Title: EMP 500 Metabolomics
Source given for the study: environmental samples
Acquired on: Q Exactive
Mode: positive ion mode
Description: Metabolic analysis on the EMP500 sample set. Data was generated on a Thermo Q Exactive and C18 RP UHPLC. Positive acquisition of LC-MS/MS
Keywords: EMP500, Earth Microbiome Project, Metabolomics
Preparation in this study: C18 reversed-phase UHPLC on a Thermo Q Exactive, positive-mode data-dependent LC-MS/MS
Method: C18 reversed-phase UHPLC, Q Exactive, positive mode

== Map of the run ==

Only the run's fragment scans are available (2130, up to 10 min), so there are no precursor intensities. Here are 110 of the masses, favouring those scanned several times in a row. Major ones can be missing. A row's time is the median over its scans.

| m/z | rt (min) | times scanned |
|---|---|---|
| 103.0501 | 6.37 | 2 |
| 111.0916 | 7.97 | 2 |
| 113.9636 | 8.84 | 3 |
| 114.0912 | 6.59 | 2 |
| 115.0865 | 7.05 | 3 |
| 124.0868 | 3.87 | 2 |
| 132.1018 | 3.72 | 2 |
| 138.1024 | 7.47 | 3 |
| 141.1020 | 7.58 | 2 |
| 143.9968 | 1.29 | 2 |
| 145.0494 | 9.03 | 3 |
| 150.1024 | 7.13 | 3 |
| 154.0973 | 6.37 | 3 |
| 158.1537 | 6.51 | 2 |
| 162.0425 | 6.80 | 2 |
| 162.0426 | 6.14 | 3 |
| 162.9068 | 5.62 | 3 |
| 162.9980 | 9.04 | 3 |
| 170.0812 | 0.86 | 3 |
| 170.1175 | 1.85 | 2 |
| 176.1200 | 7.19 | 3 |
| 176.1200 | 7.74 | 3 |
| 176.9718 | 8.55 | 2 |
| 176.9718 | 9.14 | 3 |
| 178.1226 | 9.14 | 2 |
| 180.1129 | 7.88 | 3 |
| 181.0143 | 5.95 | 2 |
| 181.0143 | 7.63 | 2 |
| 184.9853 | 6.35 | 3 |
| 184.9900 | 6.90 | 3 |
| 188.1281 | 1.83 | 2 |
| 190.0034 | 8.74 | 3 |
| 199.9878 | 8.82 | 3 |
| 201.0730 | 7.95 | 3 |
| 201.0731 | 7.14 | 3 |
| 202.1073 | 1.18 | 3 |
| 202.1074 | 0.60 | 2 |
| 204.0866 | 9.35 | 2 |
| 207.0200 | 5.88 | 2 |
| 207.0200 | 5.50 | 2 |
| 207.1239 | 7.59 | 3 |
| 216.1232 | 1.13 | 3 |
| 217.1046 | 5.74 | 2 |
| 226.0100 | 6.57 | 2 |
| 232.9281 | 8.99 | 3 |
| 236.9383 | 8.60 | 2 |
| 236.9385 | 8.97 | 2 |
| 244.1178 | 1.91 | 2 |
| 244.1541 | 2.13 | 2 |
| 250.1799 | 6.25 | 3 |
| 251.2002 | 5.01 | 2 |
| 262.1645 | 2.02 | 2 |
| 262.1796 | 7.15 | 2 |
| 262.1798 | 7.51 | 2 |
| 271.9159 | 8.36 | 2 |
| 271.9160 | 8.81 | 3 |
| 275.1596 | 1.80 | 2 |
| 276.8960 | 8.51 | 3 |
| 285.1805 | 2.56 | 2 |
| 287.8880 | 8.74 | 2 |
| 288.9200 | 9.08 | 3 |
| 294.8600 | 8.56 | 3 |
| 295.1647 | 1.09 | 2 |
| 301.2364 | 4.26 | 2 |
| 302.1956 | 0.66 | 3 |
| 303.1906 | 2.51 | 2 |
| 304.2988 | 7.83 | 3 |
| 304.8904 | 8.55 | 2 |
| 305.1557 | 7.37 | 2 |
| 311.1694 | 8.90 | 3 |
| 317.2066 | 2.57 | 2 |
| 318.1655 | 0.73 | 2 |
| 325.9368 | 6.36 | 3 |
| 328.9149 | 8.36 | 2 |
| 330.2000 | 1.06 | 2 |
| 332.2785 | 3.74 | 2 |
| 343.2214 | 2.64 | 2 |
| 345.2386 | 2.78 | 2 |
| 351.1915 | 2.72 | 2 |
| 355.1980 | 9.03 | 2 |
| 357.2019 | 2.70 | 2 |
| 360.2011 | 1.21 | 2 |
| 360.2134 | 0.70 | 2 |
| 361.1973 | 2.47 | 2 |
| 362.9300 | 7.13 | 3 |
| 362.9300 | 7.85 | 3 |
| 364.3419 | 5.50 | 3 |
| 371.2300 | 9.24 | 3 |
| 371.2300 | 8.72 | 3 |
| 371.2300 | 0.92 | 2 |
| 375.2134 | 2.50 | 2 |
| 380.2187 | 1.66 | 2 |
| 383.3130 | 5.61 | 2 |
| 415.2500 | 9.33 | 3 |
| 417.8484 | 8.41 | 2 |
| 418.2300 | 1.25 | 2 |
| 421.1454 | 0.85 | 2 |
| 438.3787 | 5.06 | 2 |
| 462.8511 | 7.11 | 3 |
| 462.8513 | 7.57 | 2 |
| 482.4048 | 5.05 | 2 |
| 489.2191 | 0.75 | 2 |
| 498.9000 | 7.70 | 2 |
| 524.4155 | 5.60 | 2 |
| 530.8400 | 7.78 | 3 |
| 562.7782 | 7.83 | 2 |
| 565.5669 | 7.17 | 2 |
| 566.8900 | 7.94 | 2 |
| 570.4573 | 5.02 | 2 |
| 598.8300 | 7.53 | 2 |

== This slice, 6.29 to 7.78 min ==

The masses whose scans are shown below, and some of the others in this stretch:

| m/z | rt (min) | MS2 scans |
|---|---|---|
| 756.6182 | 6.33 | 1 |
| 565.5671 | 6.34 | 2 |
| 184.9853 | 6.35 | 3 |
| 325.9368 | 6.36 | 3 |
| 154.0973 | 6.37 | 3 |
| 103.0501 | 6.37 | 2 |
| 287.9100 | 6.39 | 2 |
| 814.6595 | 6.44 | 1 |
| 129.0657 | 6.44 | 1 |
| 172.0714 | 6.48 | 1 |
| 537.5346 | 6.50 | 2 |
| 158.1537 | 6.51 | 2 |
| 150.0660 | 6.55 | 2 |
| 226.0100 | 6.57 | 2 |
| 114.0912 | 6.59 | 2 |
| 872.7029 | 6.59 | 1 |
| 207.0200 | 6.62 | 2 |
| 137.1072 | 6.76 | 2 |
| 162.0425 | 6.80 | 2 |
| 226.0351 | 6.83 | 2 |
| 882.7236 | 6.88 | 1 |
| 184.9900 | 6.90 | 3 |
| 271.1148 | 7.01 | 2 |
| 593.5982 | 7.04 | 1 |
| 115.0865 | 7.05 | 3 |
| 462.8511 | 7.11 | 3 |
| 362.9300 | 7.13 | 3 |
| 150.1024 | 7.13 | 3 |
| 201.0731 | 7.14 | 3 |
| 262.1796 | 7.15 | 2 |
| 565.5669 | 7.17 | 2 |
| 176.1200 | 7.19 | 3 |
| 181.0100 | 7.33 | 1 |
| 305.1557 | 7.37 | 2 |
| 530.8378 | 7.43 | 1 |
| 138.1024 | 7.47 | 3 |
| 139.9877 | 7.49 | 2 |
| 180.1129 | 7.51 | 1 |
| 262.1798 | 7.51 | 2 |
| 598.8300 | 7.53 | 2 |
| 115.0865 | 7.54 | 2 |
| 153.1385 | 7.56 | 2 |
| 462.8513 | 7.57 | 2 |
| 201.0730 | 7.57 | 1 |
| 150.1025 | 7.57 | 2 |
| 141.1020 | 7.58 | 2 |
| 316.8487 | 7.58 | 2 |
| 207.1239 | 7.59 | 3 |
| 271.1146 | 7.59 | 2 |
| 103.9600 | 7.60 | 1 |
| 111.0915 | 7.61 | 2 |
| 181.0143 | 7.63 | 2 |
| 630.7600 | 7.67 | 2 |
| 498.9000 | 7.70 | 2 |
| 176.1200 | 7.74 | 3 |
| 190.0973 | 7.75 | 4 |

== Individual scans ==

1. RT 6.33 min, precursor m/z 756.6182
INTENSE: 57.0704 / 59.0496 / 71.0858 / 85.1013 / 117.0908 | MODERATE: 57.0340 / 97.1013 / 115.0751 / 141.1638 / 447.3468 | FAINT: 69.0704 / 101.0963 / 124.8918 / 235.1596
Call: Likely formula C40H82O11 ([M+NH4]+, ion C40H86NO11+).
Peak formulas, by exact mass: 57.0340 = C3H5O+; 57.0704 = C4H9+; 59.0496 = C3H7O+; 69.0704 = C5H9+; 71.0858 = C5H11+; 85.1013 = C6H13+; 97.1013 = C7H13+; 101.0963 = C6H13O+; 115.0751 = C6H11O2+; 117.0908 = C6H13O2+; 141.1638 = C10H21+
Chance of each structure for C40H82O11 [M+NH4]+: CCCCCCCCCCOCC(C)OCC(C)OCC(C)OCC(C)OCC(C)OCC(C)OCC(C)OCC(C)OCC(C)OCC(C)O (in silico) (15%); CCCCCCCCCCOC(C)COC(C)COC(C)COC(C)COC(C)COC(C)COC(C)COC(C)COC(C)COC(C)CO (11%); CCCCCCCCCCCCCCOCC(C)OCC(C)OCC(C)OCC(C)OCC(C)OCC(C)OCCOCCOCCOCCO (4%); something else (70%)

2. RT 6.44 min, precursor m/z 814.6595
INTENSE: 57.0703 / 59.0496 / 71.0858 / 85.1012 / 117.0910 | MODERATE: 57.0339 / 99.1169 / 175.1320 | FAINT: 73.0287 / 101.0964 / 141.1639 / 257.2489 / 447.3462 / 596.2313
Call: Fragments with one fitting formula: 99.1169 C7H15+, 85.1012 C6H13+, 71.0858 C5H11+, 59.0496 C3H7O+, 57.0703 C4H9+, 57.0339 C3H5O+. No confident formula. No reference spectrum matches.

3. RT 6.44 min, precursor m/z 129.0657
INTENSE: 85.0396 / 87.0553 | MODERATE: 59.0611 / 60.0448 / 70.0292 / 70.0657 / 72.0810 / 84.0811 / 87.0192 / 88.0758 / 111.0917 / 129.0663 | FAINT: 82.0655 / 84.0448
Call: The ion is C5H9N2O2+.
Peak formulas, by exact mass: 59.0611 = C2H7N2+ (loss of C3H2O2); 60.0448 = C2H6NO+ (loss of C3H3NO); 70.0292 = C3H4NO+ (loss of C2H5NO); 70.0657 = C4H8N+ (loss of CHNO2); 84.0448 = C4H6NO+ (loss of CH3NO); 85.0396 = C3H5N2O+ (loss of C2H4O); 87.0192 = C2H3N2O2+ (loss of C3H6); 87.0553 = C3H7N2O+ (loss of C2H2O); 129.0663 = C5H9N2O2+ (precursor)

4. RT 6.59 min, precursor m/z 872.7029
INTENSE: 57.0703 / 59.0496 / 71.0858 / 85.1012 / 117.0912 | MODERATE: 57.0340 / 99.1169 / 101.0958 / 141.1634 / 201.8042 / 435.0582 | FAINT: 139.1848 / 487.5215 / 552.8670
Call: Fragments with one fitting formula: 141.1634 C10H21+, 117.0912 C6H13O2+, 99.1169 C7H15+, 85.1012 C6H13+, 71.0858 C5H11+, 59.0496 C3H7O+, 57.0703 C4H9+, 57.0340 C3H5O+. No confident formula. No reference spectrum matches.

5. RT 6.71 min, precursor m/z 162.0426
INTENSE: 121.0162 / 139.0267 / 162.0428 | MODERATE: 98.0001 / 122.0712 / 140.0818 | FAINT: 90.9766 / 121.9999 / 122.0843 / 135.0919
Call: Likely formula C6H9N3 ([M+K]+, ion C6H9KN3+). Another ion of the same compound would help confirm this.
Peak formulas, by exact mass: 121.0162 = C4H6KN2+ (loss of C2H3N); 122.0712 = C6H8N3+ (loss of HK); 162.0428 = C6H9KN3+ (precursor)

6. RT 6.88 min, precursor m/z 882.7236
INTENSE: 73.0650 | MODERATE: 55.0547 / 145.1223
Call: Fragments with one fitting formula: 73.0650 C4H9O+, 55.0547 C4H7+. No confident formula. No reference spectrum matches.

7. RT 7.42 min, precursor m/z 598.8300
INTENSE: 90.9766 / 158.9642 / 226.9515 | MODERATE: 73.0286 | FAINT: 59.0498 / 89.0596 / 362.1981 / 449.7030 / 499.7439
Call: Likely inorganic or metal-containing ion.

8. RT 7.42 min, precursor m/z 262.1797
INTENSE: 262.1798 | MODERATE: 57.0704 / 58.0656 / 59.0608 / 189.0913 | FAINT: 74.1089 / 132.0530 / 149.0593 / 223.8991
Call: Tentative composition C16H24NO2+. A better scan would help confirm this.
Peak formulas, by exact mass: 57.0704 = C4H9+; 58.0656 = C3H8N+; 149.0593 = C9H9O2+ (loss of C7H15N); 189.0913 = C12H13O2+ (loss of C4H11N); 262.1798 = C16H24NO2+ (precursor)

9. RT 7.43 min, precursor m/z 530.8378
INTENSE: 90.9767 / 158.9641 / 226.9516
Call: Reads as salt cluster ion (C5H9O12Cl2Na7K+).

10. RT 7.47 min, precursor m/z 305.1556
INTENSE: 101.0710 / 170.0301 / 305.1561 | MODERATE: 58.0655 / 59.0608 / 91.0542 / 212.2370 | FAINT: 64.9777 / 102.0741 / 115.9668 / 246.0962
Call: Tentative composition C12H26NaO7+. Another ion of the same compound would help confirm this.

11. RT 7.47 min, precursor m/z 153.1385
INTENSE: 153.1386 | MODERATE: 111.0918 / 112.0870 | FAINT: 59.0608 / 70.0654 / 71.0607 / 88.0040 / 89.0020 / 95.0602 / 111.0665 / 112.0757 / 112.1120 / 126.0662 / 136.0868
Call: Tentative composition C9H17N2+.

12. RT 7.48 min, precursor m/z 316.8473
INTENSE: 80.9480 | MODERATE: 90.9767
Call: Likely inorganic or metal-containing ion.

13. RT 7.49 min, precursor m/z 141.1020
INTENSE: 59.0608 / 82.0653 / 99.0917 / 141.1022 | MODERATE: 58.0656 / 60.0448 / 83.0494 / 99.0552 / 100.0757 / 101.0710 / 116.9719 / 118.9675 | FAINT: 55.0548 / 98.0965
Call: Likely formula C7H12N2O ([M+H]+, ion C7H13N2O+).
Peak formulas, by exact mass: 55.0548 = C4H7+ (loss of C3H6N2O); 58.0656 = C3H8N+ (loss of C4H5NO); 59.0608 = C2H7N2+ (loss of C5H6O); 60.0448 = C2H6NO+ (loss of C5H7N); 82.0653 = C5H8N+ (loss of C2H5NO); 83.0494 = C5H7O+ (loss of C2H6N2); 98.0965 = C6H12N+ (loss of HNCO); 99.0552 = C4H7N2O+ (loss of C3H6); 99.0917 = C5H11N2+ (loss of C2H2O); 100.0757 = C5H10NO+ (loss of C2H3N); 101.0710 = C4H9N2O+ (loss of C3H4); 141.1022 = C7H13N2O+ (precursor)

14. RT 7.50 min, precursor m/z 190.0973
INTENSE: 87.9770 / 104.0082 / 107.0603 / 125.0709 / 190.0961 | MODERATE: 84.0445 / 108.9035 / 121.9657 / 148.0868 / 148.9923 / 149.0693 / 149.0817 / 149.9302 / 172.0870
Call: Tentative composition C10H12N3O+.

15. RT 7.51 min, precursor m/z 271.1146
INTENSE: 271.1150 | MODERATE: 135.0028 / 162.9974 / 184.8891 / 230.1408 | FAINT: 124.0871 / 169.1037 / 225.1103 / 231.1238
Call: Likely inorganic or metal-containing ion. A better scan would help confirm this.

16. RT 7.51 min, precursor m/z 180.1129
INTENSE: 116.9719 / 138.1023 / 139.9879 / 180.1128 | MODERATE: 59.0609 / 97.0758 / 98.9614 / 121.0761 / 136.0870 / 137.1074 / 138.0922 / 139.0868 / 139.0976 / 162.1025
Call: Likely formula C9H13N3O ([M+H]+, ion C9H14N3O+).

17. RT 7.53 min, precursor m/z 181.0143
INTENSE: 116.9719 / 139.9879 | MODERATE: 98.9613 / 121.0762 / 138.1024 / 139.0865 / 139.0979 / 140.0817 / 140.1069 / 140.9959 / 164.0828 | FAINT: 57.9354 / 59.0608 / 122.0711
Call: Reads as nickel adduct ion (NiC6H9N3+).

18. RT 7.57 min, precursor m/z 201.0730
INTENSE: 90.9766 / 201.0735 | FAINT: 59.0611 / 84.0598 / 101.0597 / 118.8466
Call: Tentative composition C7H14NaO5+. A better scan would help confirm this.

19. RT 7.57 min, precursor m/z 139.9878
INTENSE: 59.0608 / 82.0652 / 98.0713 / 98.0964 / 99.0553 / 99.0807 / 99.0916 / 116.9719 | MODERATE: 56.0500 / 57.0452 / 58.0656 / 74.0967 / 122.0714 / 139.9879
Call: No confident formula. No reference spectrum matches.

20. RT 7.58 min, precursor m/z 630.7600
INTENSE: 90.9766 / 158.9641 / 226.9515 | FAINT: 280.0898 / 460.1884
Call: Likely inorganic or metal-containing ion.

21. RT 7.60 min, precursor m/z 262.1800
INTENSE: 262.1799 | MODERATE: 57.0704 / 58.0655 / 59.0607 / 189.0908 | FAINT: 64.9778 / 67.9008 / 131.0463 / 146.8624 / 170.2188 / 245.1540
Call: The ion is C16H24NO2+.
Peak formulas, by exact mass: 57.0704 = C4H9+; 58.0655 = C3H8N+; 189.0908 = C12H13O2+ (loss of C4H11N); 245.1540 = C16H21O2+ (loss of NH3); 262.1799 = C16H24NO2+ (precursor)

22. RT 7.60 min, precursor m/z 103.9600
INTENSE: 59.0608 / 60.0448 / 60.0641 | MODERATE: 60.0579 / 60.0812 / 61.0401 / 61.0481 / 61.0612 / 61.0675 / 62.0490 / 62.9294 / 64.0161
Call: No confident formula. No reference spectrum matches.

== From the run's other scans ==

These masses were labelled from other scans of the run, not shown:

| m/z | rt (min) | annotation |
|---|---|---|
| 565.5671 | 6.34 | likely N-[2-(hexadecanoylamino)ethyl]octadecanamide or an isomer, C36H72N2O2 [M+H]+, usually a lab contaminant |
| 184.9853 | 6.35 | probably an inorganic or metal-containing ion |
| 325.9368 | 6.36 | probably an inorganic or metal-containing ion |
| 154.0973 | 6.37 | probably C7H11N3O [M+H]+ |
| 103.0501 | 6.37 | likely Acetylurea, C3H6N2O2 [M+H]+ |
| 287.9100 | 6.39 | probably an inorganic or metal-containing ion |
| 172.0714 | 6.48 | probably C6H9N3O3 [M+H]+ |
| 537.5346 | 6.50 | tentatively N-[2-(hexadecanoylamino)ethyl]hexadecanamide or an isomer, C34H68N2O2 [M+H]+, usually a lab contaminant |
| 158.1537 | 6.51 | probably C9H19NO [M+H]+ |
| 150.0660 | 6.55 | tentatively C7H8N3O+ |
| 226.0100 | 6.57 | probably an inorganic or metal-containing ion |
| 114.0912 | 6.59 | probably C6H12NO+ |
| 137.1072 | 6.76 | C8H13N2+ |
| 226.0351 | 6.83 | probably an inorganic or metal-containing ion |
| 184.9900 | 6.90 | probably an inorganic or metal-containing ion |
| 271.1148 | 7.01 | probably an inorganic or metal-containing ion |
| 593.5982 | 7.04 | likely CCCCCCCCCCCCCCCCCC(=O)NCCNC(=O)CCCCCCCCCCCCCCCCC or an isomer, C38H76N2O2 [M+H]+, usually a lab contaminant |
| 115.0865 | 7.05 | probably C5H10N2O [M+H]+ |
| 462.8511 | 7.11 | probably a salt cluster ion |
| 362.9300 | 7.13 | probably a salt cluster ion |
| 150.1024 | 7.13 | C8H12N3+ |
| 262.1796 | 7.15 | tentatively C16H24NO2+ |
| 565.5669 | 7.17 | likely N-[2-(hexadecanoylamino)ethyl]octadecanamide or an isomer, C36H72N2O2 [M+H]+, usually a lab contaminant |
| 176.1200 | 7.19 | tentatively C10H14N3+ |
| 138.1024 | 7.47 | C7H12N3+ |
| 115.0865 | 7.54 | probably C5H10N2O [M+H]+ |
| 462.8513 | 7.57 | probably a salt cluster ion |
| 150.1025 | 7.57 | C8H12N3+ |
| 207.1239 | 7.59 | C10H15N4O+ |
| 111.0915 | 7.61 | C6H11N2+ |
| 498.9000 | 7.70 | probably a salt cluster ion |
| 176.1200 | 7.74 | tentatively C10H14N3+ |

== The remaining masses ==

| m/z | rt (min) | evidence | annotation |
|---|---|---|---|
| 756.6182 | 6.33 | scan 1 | probably C40H82O11 [M+NH4]+ |
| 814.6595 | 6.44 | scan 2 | unassigned |
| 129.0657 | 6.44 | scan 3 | C5H9N2O2+ |
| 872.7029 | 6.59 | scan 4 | unassigned |
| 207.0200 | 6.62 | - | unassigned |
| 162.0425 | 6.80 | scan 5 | probably C6H9N3 [M+K]+ |
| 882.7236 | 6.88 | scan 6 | unassigned |
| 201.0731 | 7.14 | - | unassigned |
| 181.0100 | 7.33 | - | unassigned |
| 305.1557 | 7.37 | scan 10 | tentatively C12H26NaO7+ |
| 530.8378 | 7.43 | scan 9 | probably a salt cluster ion |
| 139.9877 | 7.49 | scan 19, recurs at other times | unassigned (perhaps background, or a peak's tail) |
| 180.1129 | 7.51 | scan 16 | probably C9H13N3O [M+H]+ |
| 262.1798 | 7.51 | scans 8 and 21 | tentatively C16H24NO2+ |
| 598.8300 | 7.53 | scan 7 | probably an inorganic or metal-containing ion |
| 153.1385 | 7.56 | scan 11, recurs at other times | tentatively C9H17N2+ (perhaps background, or a peak's tail) |
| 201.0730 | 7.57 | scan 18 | tentatively C7H14NaO5+ |
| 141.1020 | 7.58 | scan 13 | probably C7H12N2O [M+H]+ |
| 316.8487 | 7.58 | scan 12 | probably an inorganic or metal-containing ion |
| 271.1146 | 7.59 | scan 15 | probably an inorganic or metal-containing ion |
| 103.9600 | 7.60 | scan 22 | unassigned |
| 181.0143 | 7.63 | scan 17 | probably a nickel adduct ion |
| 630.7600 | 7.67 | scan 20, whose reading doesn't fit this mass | unassigned |
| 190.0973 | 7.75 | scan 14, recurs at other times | tentatively C10H12N3O+ (perhaps background, or a peak's tail) |